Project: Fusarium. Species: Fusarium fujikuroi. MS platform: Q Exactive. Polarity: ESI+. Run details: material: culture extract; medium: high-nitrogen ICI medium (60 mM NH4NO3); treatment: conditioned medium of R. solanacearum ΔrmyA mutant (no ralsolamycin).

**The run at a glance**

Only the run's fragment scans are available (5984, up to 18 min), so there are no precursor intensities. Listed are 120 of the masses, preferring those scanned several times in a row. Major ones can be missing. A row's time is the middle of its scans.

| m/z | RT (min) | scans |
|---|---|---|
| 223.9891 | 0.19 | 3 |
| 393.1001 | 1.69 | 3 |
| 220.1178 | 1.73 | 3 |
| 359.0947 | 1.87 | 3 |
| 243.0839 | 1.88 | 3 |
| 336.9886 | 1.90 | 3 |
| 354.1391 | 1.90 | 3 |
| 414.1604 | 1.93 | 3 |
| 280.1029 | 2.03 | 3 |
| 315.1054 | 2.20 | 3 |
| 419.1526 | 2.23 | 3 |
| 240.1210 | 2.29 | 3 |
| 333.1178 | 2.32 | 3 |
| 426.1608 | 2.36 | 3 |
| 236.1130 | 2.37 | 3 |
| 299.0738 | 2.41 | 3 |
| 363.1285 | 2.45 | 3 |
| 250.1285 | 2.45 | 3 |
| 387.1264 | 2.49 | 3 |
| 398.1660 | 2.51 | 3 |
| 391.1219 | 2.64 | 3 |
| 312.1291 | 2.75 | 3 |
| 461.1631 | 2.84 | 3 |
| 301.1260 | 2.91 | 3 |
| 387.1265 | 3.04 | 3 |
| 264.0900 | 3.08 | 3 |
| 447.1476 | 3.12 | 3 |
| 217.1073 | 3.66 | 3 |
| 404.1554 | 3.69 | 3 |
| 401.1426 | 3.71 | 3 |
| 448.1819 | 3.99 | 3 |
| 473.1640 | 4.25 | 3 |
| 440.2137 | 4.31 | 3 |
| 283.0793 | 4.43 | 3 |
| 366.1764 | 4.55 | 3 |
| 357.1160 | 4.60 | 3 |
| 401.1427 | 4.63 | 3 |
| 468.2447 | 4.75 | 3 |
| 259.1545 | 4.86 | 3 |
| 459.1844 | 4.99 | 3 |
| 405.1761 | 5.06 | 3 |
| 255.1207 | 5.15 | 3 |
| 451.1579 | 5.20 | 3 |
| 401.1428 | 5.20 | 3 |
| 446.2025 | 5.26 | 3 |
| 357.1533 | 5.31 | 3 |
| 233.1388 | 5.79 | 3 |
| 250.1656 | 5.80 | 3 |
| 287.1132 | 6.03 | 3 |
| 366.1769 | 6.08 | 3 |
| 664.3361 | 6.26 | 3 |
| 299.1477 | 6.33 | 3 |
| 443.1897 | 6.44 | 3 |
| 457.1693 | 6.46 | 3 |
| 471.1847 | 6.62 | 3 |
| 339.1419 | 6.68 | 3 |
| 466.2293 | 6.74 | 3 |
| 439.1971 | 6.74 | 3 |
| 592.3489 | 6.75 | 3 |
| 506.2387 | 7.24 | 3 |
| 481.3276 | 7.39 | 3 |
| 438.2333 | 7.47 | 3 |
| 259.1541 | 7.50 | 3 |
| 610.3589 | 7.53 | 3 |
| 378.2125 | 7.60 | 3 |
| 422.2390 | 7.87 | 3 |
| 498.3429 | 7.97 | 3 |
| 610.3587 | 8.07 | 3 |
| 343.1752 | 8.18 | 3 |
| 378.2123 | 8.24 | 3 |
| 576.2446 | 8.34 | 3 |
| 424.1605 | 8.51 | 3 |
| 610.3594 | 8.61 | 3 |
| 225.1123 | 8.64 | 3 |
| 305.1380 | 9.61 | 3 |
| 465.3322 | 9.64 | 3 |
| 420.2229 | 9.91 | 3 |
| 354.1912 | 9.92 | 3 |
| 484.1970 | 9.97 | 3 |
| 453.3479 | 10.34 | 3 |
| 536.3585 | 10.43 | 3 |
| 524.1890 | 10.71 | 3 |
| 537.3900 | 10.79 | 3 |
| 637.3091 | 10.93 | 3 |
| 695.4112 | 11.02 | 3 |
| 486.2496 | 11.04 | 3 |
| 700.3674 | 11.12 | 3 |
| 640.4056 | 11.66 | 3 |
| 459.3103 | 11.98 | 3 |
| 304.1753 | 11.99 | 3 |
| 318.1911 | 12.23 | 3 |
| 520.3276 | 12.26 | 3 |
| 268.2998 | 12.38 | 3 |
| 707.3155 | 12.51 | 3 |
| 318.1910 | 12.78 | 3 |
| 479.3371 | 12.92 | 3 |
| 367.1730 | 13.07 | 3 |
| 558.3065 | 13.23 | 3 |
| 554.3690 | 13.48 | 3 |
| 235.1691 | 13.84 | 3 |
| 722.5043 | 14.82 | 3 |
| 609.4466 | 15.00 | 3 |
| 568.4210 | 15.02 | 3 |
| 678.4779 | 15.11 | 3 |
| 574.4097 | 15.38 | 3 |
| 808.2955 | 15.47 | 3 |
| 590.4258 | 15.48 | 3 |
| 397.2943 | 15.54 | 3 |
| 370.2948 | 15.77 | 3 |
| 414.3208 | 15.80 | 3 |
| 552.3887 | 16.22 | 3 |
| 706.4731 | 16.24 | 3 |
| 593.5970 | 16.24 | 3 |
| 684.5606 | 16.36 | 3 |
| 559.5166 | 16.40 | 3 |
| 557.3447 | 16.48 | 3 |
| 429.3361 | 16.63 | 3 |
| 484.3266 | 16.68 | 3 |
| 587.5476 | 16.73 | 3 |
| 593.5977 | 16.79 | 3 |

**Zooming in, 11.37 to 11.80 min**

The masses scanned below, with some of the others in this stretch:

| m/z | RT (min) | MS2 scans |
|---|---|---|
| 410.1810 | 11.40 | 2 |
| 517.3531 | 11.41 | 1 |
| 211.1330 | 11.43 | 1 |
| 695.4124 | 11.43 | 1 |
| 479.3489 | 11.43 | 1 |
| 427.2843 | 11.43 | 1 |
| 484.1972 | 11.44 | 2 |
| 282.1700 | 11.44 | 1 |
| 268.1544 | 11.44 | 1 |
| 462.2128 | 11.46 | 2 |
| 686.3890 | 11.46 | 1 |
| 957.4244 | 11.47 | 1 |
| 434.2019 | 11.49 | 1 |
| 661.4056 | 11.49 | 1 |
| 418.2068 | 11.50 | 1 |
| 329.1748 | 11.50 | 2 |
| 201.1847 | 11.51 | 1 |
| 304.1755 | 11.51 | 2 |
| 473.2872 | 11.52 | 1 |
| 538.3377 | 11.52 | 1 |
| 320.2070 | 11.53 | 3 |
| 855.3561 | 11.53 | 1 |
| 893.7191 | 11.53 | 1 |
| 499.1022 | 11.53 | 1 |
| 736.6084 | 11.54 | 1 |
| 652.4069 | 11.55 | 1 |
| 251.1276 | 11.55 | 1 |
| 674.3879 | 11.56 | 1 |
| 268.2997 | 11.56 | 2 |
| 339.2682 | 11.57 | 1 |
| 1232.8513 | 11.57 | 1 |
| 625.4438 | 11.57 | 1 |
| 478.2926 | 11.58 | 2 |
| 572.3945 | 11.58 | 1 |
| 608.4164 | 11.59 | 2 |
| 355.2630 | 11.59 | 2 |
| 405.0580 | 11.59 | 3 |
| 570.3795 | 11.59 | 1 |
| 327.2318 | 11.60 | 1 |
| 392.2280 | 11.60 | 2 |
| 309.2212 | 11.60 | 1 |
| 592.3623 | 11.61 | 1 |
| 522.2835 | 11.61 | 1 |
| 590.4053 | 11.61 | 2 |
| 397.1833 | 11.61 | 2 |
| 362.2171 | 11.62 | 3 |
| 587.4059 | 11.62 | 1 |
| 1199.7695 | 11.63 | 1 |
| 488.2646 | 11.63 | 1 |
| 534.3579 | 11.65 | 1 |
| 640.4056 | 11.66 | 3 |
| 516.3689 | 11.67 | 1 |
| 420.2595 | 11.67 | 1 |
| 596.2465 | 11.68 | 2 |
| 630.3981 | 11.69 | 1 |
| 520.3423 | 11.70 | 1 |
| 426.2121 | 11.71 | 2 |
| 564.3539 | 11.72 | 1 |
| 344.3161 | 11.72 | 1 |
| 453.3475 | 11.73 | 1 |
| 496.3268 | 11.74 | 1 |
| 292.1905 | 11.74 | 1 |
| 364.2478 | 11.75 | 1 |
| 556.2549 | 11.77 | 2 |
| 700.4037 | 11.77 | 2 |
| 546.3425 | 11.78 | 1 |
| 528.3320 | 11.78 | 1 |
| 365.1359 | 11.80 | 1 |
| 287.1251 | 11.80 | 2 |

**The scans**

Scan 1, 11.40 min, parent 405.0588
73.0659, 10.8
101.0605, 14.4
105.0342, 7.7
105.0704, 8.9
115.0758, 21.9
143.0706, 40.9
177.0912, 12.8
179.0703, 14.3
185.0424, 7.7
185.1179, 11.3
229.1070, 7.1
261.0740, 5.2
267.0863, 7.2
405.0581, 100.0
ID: Ranked ion formulas (unconfirmed): C14H17N2O10S+ 0.28. Small ions: 105.0704 C8H9+, 101.0605 C5H9O2+, 73.0659 C4H9O+.

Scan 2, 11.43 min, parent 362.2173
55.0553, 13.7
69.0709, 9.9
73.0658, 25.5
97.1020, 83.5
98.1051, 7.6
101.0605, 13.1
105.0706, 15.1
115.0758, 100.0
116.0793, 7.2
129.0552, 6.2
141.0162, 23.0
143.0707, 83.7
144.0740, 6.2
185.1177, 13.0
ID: Likely formula C17H28O7 ([M+NH4]+, ion C17H32NO7+).
Peaks:
  m/z 55.0553 C4H7+
  m/z 69.0709 C5H9+
  m/z 73.0658 C4H9O+
  m/z 97.1020 C7H13+
  m/z 101.0605 C5H9O2+
  m/z 105.0706 C8H9+
  m/z 115.0758 C6H11O2+
  m/z 129.0552 C6H9O3+
  m/z 185.1177 C10H17O3+

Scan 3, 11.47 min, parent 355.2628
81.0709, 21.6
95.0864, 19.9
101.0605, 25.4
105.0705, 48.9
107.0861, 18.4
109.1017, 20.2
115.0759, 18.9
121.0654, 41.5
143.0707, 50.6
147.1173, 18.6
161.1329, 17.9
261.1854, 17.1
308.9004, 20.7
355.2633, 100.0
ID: Likely formula C24H38O4 ([M+H-2H2O]+, ion C24H35O2+).
Peaks:
  m/z 81.0709 C6H9+
  m/z 95.0864 C7H11+
  m/z 101.0605 C5H9O2+
  m/z 105.0705 C8H9+
  m/z 107.0861 C8H11+
  m/z 109.1017 C8H13+
  m/z 115.0759 C6H11O2+
  m/z 121.0654 C8H9O+
  m/z 147.1173 C11H15+
  m/z 161.1329 C12H17+
  m/z 261.1854 C17H25O2+ (loss of C7H10)
  m/z 355.2633 C24H35O2+ (precursor)

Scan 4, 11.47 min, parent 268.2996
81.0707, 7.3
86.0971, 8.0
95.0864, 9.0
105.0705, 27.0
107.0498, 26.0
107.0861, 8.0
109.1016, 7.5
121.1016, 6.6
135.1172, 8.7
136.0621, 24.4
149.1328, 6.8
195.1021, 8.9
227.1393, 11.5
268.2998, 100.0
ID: Likely formula C18H37N ([M+H]+, ion C18H38N+).

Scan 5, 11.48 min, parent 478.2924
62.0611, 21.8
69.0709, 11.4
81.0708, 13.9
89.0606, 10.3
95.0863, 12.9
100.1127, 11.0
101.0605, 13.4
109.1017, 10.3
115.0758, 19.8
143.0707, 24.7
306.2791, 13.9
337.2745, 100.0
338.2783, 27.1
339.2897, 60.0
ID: Fragments are those of a lysophosphatidylethanolamine. Mass fits LPE 18:2, C23H44NO7P, as [M+H]+.
Peaks:
  m/z 62.0611 C2H8NO+
  m/z 69.0709 C5H9+
  m/z 81.0708 C6H9+
  m/z 89.0606 C4H9O2+
  m/z 95.0863 C7H11+
  m/z 100.1127 C6H14N+
  m/z 101.0605 C5H9O2+
  m/z 109.1017 C8H13+
  m/z 115.0758 C6H11O2+
  m/z 306.2791 C20H36NO+
  m/z 337.2745 C21H37O3+
  m/z 339.2897 C21H39O3+

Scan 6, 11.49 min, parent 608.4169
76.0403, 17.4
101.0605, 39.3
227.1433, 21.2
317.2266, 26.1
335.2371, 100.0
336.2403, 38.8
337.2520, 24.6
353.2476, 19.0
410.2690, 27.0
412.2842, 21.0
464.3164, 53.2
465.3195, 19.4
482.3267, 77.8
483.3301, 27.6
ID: Best ion formula, uncertain: C34H58NO8+. Another ion of the same compound would help confirm this.
Peaks:
  m/z 76.0403 C2H6NO2+
  m/z 101.0605 C5H9O2+
  m/z 227.1433 C16H19O+
  m/z 317.2266 C24H29+
  m/z 410.2690 C23H38O6+•
  m/z 412.2842 C23H40O6+•
  m/z 464.3164 C27H44O6+•
  m/z 482.3267 C27H46O7+•

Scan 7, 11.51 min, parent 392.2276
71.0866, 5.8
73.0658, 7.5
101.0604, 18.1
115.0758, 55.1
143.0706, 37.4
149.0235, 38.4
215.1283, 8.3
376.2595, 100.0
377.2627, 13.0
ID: Likely formula C18H30O8 ([M+NH4]+, ion C18H34NO8+).
Peaks:
  m/z 71.0866 C5H11+
  m/z 73.0658 C4H9O+
  m/z 101.0604 C5H9O2+
  m/z 115.0758 C6H11O2+
  m/z 149.0235 C8H5O3+
  m/z 215.1283 C11H19O4+

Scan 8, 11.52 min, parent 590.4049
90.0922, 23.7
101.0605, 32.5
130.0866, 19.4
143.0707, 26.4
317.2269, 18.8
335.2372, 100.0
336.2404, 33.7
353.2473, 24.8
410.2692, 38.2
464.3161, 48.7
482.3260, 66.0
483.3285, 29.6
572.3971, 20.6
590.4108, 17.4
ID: Best ion formula, uncertain: C34H56NO7+.
Peaks:
  m/z 90.0922 C4H12NO+
  m/z 101.0605 C5H9O2+
  m/z 130.0866 C6H12NO2+
  m/z 317.2269 C24H29+
  m/z 353.2473 C24H33O2+
  m/z 410.2692 C23H38O6+•
  m/z 464.3161 C27H44O6+•
  m/z 482.3260 C27H46O7+•
  m/z 572.3971 C34H54NO6+ (loss of H2O)
  m/z 590.4108 C34H56NO7+ (precursor)

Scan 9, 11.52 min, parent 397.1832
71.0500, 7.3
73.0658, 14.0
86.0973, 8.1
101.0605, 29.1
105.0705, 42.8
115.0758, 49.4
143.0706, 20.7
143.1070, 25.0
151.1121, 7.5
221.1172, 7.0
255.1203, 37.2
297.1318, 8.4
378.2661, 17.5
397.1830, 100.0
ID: Appears at about the same time as scan 7, and together they fit one molecule, C18H30O8, as [M+NH4]+ there and [M+Na]+ here. Without that clue: Small ions: 105.0705 C8H9+, 101.0605 C5H9O2+, 86.0973 C5H12N+, 73.0658 C4H9O+, 71.0500 C4H7O+. Often a marker: 86.0973 (leucine or isoleucine immonium); isomers are possible.

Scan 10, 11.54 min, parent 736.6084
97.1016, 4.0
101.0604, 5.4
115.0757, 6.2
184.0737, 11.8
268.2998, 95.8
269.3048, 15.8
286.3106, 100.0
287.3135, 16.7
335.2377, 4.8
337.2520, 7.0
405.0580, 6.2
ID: Ranked ion formulas (unconfirmed): C44H82NO7+ 0.62. Top candidate: [M+H]+ of C44H81NO7. Under C44H82NO7+: fragments: 337.2520 C24H33O+, 335.2377 C24H31O+, 286.3106 C18H40NO+, 268.2998 C18H38N+, 115.0757 C6H11O2+, 101.0604 C5H9O2+, 97.1016 C7H13+.

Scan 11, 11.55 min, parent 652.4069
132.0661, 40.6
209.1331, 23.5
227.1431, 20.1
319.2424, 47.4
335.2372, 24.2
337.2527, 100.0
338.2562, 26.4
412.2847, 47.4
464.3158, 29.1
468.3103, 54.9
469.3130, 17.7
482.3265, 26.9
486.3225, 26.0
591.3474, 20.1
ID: Best ion formula, uncertain: C35H58NO10+. Class: Steroids and steroid derivatives.
Peaks:
  m/z 132.0661 C5H10NO3+
  m/z 209.1331 C16H17+
  m/z 227.1431 C16H19O+
  m/z 319.2424 C24H31+
  m/z 335.2372 C24H31O+
  m/z 337.2527 C24H33O+
  m/z 412.2847 C26H38NO3+
  m/z 464.3158 C27H44O6+•
  m/z 468.3103 C26H44O7+•
  m/z 482.3265 C27H46O7+•
  m/z 486.3225 C29H44NO5+

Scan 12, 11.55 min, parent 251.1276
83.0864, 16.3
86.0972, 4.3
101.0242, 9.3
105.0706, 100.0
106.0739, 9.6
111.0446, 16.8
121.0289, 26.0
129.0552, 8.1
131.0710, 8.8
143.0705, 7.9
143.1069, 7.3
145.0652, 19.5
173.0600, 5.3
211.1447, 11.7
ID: Likely formula C14H18O4 ([M+H]+, ion C14H19O4+).
Chance of each structure for C14H18O4 [M+H]+:
  6-oxo-6-(2-phenylethoxy)hexanoic acid, O=C(O)CCCCC(=O)OCCc1ccccc1 (in silico) (0.10)
  phenethyl 5-hydroxy-4-oxohexanoate, CC(O)C(=O)CCC(=O)OCCc1ccccc1 (0.06)
  not listed (0.84)
Peaks:
  m/z 83.0864 C6H11+
  m/z 101.0242 C4H5O3+
  m/z 105.0706 C8H9+
  m/z 111.0446 C6H7O2+
  m/z 121.0289 C7H5O2+
  m/z 129.0552 C6H9O3+
  m/z 131.0710 C6H11O3+
  m/z 143.1069 C8H15O2+
  m/z 145.0652 C10H9O+
  m/z 173.0600 C11H9O2+

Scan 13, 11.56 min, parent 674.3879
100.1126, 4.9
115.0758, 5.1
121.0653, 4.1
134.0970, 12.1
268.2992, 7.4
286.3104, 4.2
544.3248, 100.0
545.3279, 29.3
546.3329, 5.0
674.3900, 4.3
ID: Best ion formula, uncertain: C35H57NNaO10+. Another ion of the same compound would help confirm this.
Peaks:
  m/z 100.1126 C6H14N+
  m/z 115.0758 C6H11O2+
  m/z 121.0653 C8H9O+
  m/z 134.0970 C9H12N+
  m/z 268.2992 C18H38N+
  m/z 286.3104 C18H40NO+
  m/z 544.3248 C29H47NNaO7+
  m/z 674.3900 C35H57NNaO10+ (precursor)

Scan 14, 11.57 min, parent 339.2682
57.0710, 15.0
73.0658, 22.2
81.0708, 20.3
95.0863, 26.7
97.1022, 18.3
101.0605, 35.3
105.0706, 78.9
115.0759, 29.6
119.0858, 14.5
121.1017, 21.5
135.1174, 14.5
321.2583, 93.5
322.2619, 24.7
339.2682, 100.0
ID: Best ion formula, uncertain: C24H35O+.
Peaks:
  m/z 57.0710 C4H9+
  m/z 73.0658 C4H9O+
  m/z 81.0708 C6H9+
  m/z 95.0863 C7H11+
  m/z 97.1022 C7H13+
  m/z 105.0706 C8H9+
  m/z 119.0858 C9H11+
  m/z 121.1017 C9H13+
  m/z 135.1174 C10H15+
  m/z 321.2583 C24H33+ (loss of H2O)
  m/z 339.2682 C24H35O+ (precursor)

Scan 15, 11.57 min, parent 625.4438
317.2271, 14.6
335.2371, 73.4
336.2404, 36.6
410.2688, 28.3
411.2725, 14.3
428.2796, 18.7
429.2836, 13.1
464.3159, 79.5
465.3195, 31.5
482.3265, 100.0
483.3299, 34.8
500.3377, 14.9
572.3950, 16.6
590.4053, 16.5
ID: Likely formula C34H57NO8 ([M+NH4]+, ion C34H61N2O8+). Class: Steroids and steroid derivatives.
Peaks:
  m/z 317.2271 C24H29+
  m/z 335.2371 C24H31O+
  m/z 410.2688 C23H38O6+•
  m/z 411.2725 C18H39N2O8+
  m/z 428.2796 C23H40O7+•
  m/z 429.2836 C23H41O7+
  m/z 464.3159 C27H44O6+•
  m/z 482.3265 C27H46O7+•
  m/z 500.3377 C27H48O8+•
  m/z 572.3950 C34H54NO6+ (loss of 2 H2O + NH3)
  m/z 590.4053 C34H56NO7+ (loss of H2O + NH3)

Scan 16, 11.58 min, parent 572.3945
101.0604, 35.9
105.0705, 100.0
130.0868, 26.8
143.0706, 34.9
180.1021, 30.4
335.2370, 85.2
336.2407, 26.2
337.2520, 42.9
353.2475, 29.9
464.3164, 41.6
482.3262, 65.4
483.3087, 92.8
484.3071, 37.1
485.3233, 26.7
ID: Elutes with scan 15, and together they fit one molecule, C34H57NO8, as [M+NH4]+ there and [M+H-2H2O]+ here. From this scan alone: Small ions: 105.0705 C8H9+, 101.0604 C5H9O2+.

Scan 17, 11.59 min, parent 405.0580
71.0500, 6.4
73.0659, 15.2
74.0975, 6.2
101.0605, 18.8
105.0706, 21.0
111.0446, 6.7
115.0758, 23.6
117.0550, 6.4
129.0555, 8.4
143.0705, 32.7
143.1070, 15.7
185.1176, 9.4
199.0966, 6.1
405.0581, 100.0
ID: Small ions: 129.0555 C6H9O3+, 117.0550 C5H9O3+, 105.0706 C8H9+, 101.0605 C5H9O2+, 74.0975 C4H12N+, 73.0659 C4H9O+, 71.0500 C4H7O+.

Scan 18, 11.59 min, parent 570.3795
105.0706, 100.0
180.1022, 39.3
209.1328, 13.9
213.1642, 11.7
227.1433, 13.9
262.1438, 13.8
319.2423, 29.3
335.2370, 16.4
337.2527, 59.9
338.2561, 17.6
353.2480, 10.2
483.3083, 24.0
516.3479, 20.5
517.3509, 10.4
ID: Tentatively COC(=O)C(Cc1ccccc1)NC(=O)CCC(C)C1CCC2C3C(O)CC4CC(O)CCC4(C)C3CC(O)C12C or a related isomer (C34H51NO6, [M+H]+). Class: Steroids and steroid derivatives.
Chance of each structure for C34H51NO6 [M+H]+:
  COC(=O)C(Cc1ccccc1)NC(=O)CCC(C)C1CCC2C3C(O)CC4CC(O)CCC4(C)C3CC(O)C12C (0.14)
  CC(CCC(=O)NCC(=O)OCCc1ccccc1)C1CCC2C3C(O)CC4CC(O)CCC4(C)C3CC(O)C12C (in silico) (0.07)
  not listed (0.79)
Peaks:
  m/z 105.0706 C8H9+
  m/z 180.1022 C10H14NO2+
  m/z 209.1328 C16H17+
  m/z 213.1642 C16H21+
  m/z 227.1433 C16H19O+
  m/z 262.1438 C15H20NO3+
  m/z 319.2423 C24H31+
  m/z 335.2370 C24H31O+
  m/z 337.2527 C24H33O+
  m/z 353.2480 C24H33O2+
  m/z 516.3479 C34H46NO3+ (loss of 3 H2O)

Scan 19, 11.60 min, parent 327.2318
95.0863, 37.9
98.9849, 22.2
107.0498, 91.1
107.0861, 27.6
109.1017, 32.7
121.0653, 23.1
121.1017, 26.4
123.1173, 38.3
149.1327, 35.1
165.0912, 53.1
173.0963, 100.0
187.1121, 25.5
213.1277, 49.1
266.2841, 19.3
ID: The ion is C22H31O2+.
Peaks:
  m/z 95.0863 C7H11+
  m/z 107.0498 C7H7O+
  m/z 107.0861 C8H11+
  m/z 109.1017 C8H13+
  m/z 121.0653 C8H9O+
  m/z 121.1017 C9H13+
  m/z 123.1173 C9H15+
  m/z 149.1327 C11H17+
  m/z 165.0912 C10H13O2+
  m/z 173.0963 C12H13O+
  m/z 187.1121 C13H15O+
  m/z 213.1277 C15H17O+

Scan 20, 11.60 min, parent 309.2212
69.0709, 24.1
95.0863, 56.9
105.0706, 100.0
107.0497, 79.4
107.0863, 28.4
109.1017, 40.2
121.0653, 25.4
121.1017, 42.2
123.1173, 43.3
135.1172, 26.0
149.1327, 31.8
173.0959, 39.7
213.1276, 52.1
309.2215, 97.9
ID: The ion is C22H29O+.
Peaks:
  m/z 69.0709 C5H9+
  m/z 95.0863 C7H11+
  m/z 105.0706 C8H9+
  m/z 107.0497 C7H7O+
  m/z 107.0863 C8H11+
  m/z 109.1017 C8H13+
  m/z 121.0653 C8H9O+
  m/z 121.1017 C9H13+
  m/z 123.1173 C9H15+
  m/z 135.1172 C10H15+
  m/z 149.1327 C11H17+
  m/z 173.0959 C12H13O+
  m/z 213.1276 C15H17O+ (loss of C7H12)
  m/z 309.2215 C22H29O+ (precursor)

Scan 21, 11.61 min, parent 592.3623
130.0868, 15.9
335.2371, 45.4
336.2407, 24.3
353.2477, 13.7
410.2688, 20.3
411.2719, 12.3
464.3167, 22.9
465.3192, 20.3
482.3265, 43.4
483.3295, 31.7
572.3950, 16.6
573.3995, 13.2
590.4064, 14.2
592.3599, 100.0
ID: Comes out with scan 18, and together they fit one molecule, C34H51NO6, as [M+H]+ there and [M+Na]+ here. So this ion is probably C34H51NNaO6+.
Peaks:
  m/z 130.0868 C6H12NO2+
  m/z 336.2407 C16H34NO6+
  m/z 411.2719 C21H40NaO6+
  m/z 465.3192 C25H46NaO6+
  m/z 592.3599 C34H51NNaO6+ (precursor)

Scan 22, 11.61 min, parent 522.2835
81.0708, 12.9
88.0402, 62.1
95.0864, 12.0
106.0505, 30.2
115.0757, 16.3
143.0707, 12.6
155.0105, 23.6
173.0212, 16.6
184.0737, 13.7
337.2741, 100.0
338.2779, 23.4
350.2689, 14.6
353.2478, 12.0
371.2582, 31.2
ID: Likely the lipid LPS 18:2 (C24H44NO9P, [M+H]+).
Peaks:
  m/z 81.0708 C6H9+
  m/z 88.0402 C3H6NO2+
  m/z 95.0864 C7H11+
  m/z 106.0505 C3H8NO3+
  m/z 115.0757 C6H11O2+
  m/z 155.0105 C3H8O5P+
  m/z 173.0212 C3H10O6P+
  m/z 184.0737 C5H15NO4P+
  m/z 337.2741 C21H37O3+
  m/z 350.2689 C21H36NO3+
  m/z 353.2478 C17H38O5P+
  m/z 371.2582 C17H40O6P+

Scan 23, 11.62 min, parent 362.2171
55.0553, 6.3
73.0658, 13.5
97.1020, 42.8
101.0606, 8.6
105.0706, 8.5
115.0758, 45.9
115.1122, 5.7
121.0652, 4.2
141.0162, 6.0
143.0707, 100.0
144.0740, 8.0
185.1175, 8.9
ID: Likely formula C17H28O7 ([M+NH4]+, ion C17H32NO7+).
Peaks:
  m/z 55.0553 C4H7+
  m/z 73.0658 C4H9O+
  m/z 97.1020 C7H13+
  m/z 101.0606 C5H9O2+
  m/z 105.0706 C8H9+
  m/z 115.0758 C6H11O2+
  m/z 115.1122 C7H15O+
  m/z 121.0652 C8H9O+
  m/z 185.1175 C10H17O3+

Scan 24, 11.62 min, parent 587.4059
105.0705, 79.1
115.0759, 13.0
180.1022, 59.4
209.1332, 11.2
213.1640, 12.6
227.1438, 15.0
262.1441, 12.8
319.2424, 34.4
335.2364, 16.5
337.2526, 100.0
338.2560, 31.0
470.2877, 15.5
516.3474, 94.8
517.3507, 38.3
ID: Appears at about the same time as scan 18, and the two masses fit one molecule, C34H51NO6, as [M+H]+ there and [M+NH4]+ here. So this ion is probably C34H55N2O6+.
Chance of each structure for C34H51NO6 [M+NH4]+:
  COC(=O)C(Cc1ccccc1)NC(=O)CCC(C)C1CCC2C3C(O)CC4CC(O)CCC4(C)C3CC(O)C12C (0.06)
  CC(CCC(=O)NCC(=O)OCCc1ccccc1)C1CCC2C3C(O)CC4CC(O)CCC4(C)C3CC(O)C12C (in silico) (0.05)
  not listed (0.89)
Peaks:
  m/z 105.0705 C8H9+
  m/z 115.0759 C6H11O2+
  m/z 180.1022 C10H14NO2+
  m/z 209.1332 C16H17+
  m/z 213.1640 C16H21+
  m/z 227.1438 C16H19O+
  m/z 262.1441 C15H20NO3+
  m/z 319.2424 C24H31+
  m/z 337.2526 C24H33O+
  m/z 516.3474 C34H46NO3+

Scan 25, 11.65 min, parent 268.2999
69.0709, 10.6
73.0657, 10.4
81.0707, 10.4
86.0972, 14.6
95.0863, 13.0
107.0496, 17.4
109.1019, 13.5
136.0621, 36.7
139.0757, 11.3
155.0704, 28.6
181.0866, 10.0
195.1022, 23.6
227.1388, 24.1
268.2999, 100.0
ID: Likely formula C18H37N ([M+H]+, ion C18H38N+).

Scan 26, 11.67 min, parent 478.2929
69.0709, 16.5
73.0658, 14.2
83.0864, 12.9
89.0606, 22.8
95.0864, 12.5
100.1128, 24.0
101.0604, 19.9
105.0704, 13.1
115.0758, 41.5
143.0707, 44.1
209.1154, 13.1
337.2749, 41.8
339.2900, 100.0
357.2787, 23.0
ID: Fragments are those of a lysophosphatidylethanolamine. Mass fits LPE 18:2, C23H44NO7P, as [M+H]+. Double-bond position and branching are not determined.
Peaks:
  m/z 69.0709 C5H9+
  m/z 73.0658 C4H9O+
  m/z 83.0864 C6H11+
  m/z 89.0606 C4H9O2+
  m/z 95.0864 C7H11+
  m/z 100.1128 C6H14N+
  m/z 101.0604 C5H9O2+
  m/z 105.0704 C8H9+
  m/z 115.0758 C6H11O2+
  m/z 337.2749 C21H37O3+
  m/z 339.2900 C21H39O3+

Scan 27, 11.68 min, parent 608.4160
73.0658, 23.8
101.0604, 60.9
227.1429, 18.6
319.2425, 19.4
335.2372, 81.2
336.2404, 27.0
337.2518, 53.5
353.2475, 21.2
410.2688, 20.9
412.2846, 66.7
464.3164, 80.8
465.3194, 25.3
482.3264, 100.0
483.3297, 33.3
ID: Appears at about the same time as scan 15, and together they fit one molecule, C34H57NO8, as [M+NH4]+ there and [M+H]+ here. The ion is then C34H58NO8+.
Peaks:
  m/z 73.0658 C4H9O+
  m/z 101.0604 C5H9O2+
  m/z 227.1429 C16H19O+
  m/z 319.2425 C24H31+
  m/z 410.2688 C23H38O6+•
  m/z 412.2846 C23H40O6+•
  m/z 464.3164 C27H44O6+•
  m/z 482.3264 C27H46O7+•

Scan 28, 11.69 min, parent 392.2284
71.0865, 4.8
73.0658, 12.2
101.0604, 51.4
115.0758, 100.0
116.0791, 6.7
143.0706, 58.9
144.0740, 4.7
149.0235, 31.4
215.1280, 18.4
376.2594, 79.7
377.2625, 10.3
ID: Likely formula C18H30O8 ([M+NH4]+, ion C18H34NO8+).
Peaks:
  m/z 71.0865 C5H11+
  m/z 73.0658 C4H9O+
  m/z 101.0604 C5H9O2+
  m/z 115.0758 C6H11O2+
  m/z 149.0235 C8H5O3+
  m/z 215.1280 C11H19O4+

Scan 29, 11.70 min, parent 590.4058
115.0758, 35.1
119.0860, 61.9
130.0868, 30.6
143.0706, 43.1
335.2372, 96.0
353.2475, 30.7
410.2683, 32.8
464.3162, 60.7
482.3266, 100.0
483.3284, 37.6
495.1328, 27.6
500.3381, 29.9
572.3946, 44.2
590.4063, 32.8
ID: Appears at about the same time as scan 15, and together they fit one molecule, C34H57NO8, as [M+NH4]+ there and [M+H-H2O]+ here. That would make the ion C34H56NO7+.
Peaks:
  m/z 115.0758 C6H11O2+
  m/z 119.0860 C9H11+
  m/z 130.0868 C6H12NO2+
  m/z 353.2475 C24H33O2+
  m/z 410.2683 C23H38O6+•
  m/z 464.3162 C27H44O6+•
  m/z 482.3266 C27H46O7+•
  m/z 500.3381 C30H46NO5+ (loss of C4H10O2)
  m/z 572.3946 C34H54NO6+ (loss of H2O)
  m/z 590.4063 C34H56NO7+ (precursor)

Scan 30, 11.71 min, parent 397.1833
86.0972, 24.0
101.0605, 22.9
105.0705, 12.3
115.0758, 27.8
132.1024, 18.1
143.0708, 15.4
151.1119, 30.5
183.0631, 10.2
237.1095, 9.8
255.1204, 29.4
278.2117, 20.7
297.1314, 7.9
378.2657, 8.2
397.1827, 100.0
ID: This mass peaks at the same time as that of scan 7, and the two masses fit one molecule, C18H30O8, as [M+NH4]+ there and [M+Na]+ here. From this scan alone: Small ions: 105.0705 C8H9+, 101.0605 C5H9O2+, 86.0972 C5H12N+. Often a marker: 86.0972 (leucine or isoleucine immonium); isomers are possible.

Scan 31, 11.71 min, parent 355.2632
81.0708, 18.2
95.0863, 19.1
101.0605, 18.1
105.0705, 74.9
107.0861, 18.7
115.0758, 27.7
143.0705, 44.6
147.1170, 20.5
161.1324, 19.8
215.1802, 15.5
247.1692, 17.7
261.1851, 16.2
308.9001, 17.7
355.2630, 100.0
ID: Likely formula C24H38O4 ([M+H-2H2O]+, ion C24H35O2+).
Peaks:
  m/z 81.0708 C6H9+
  m/z 95.0863 C7H11+
  m/z 101.0605 C5H9O2+
  m/z 105.0705 C8H9+
  m/z 107.0861 C8H11+
  m/z 115.0758 C6H11O2+
  m/z 147.1170 C11H15+
  m/z 161.1324 C12H17+
  m/z 215.1802 C16H23+
  m/z 247.1692 C16H23O2+
  m/z 261.1851 C17H25O2+ (loss of C7H10)
  m/z 355.2630 C24H35O2+ (precursor)

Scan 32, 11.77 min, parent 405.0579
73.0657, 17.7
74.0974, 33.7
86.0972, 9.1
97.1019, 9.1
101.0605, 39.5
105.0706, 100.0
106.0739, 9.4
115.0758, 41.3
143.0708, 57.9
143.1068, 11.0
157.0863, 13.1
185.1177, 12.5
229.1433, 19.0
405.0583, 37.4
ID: Ranked ion formulas (unconfirmed): C9H19N4O10P2+ 0.11. Small ions: 105.0706 C8H9+, 101.0605 C5H9O2+, 97.1019 C7H13+, 86.0972 C5H12N+, 74.0974 C4H12N+, 73.0657 C4H9O+.

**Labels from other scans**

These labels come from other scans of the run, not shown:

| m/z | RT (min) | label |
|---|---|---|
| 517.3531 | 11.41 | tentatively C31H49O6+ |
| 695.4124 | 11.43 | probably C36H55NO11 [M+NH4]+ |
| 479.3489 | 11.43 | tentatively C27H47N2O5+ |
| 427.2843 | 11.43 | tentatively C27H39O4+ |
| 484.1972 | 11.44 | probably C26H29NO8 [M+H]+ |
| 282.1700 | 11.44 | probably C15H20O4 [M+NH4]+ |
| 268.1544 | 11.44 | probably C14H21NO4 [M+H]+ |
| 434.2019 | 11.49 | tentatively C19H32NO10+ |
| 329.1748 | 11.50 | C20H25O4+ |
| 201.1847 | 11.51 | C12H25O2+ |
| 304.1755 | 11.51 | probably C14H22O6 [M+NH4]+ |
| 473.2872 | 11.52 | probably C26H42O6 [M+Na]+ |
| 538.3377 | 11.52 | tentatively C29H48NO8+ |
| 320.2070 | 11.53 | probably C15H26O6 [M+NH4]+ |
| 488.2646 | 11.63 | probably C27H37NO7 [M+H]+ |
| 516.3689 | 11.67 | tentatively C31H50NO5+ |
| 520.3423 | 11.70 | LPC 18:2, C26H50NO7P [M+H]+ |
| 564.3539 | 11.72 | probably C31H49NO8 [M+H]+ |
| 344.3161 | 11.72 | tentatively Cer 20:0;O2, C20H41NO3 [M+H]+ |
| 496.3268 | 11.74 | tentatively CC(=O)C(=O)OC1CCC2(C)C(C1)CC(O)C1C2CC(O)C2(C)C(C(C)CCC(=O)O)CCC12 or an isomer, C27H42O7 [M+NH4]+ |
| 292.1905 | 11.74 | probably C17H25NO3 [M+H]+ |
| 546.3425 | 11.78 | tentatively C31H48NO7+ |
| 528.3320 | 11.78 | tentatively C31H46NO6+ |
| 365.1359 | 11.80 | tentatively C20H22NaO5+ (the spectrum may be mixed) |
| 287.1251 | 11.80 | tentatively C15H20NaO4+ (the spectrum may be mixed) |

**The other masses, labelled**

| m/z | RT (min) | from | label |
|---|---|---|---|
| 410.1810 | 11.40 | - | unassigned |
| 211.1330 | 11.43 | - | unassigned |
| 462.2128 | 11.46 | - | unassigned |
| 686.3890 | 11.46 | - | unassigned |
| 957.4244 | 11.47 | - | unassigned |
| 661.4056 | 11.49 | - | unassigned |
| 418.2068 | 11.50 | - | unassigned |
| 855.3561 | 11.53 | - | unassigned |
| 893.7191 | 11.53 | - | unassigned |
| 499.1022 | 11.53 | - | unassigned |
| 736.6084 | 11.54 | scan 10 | unassigned |
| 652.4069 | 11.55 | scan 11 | tentatively C35H58NO10+ |
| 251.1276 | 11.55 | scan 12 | probably C14H18O4 [M+H]+ |
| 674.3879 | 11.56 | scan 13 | tentatively C35H57NNaO10+ |
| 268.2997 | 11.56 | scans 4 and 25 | probably C18H37N [M+H]+ |
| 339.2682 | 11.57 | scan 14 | tentatively C24H35O+ |
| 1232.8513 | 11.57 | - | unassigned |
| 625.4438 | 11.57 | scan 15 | probably C34H57NO8 [M+NH4]+ |
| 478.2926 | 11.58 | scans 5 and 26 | LPE 18:2, C23H44NO7P [M+H]+ |
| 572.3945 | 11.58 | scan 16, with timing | probably [M+H-2H2O]+ of the molecule that gives 625.4438 (C34H57NO8) |
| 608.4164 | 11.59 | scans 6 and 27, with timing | probably [M+H]+ of the molecule that gives 625.4438 (C34H57NO8) |
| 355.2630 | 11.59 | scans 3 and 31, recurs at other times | probably C24H38O4 [M+H-2H2O]+ (perhaps background, or a peak's tail) |
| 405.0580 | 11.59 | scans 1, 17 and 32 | unassigned |
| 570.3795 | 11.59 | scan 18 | tentatively COC(=O)C(Cc1ccccc1)NC(=O)CCC(C)C1CCC2C3C(O)CC4CC(O)CCC4(C)C3CC(O)C12C or an isomer, C34H51NO6 [M+H]+ |
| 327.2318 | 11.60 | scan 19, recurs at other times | C22H31O2+ (perhaps background, or a peak's tail) |
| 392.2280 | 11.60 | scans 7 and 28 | probably C18H30O8 [M+NH4]+ |
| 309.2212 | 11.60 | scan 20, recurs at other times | C22H29O+ (perhaps background, or a peak's tail) |
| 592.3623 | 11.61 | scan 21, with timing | probably [M+Na]+ of the molecule that gives 570.3795 (C34H51NO6) |
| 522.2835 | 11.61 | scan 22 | likely LPS 18:2, C24H44NO9P [M+H]+ |
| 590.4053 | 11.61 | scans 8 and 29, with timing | probably [M+H-H2O]+ of the molecule that gives 625.4438 (C34H57NO8) |
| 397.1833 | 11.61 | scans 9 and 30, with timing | probably [M+Na]+ of the molecule that gives 392.2280 (C18H30O8) |
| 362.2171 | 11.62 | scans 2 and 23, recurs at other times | probably C17H28O7 [M+NH4]+ (perhaps background, or a peak's tail) |
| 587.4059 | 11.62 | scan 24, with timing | probably [M+NH4]+ of the molecule that gives 570.3795 (C34H51NO6) |
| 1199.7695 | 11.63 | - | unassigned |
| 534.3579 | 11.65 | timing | probably [M+H-2H2O]+ of the molecule that gives 570.3795 (C34H51NO6) |
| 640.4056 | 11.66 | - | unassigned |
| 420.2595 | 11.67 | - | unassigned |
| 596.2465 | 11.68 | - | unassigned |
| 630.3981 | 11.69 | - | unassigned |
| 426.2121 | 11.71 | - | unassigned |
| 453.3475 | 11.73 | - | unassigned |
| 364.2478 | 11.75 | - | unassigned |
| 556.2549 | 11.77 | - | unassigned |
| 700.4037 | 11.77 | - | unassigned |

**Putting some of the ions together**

- At 11.57 min, 4 masses probably come from one molecule, C34H57NO8: 625.4438 [M+NH4]+, 608.4164 [M+H]+, 590.4053 [M+H-H2O]+ and 572.3945 [M+H-2H2O]+.
- At 11.59 min, 4 masses probably come from one molecule, tentatively COC(=O)C(Cc1ccccc1)NC(=O)CCC(C)C1CCC2C3C(O)CC4CC(O)CCC4(C)C3CC(O)C12C or an isomer (C34H51NO6): 570.3795 [M+H]+, 592.3623 [M+Na]+, 587.4059 [M+NH4]+ and 534.3579 [M+H-2H2O]+.
- At 11.60 min, 2 masses probably come from one molecule, C18H30O8: 392.2280 [M+NH4]+ and 397.1833 [M+Na]+.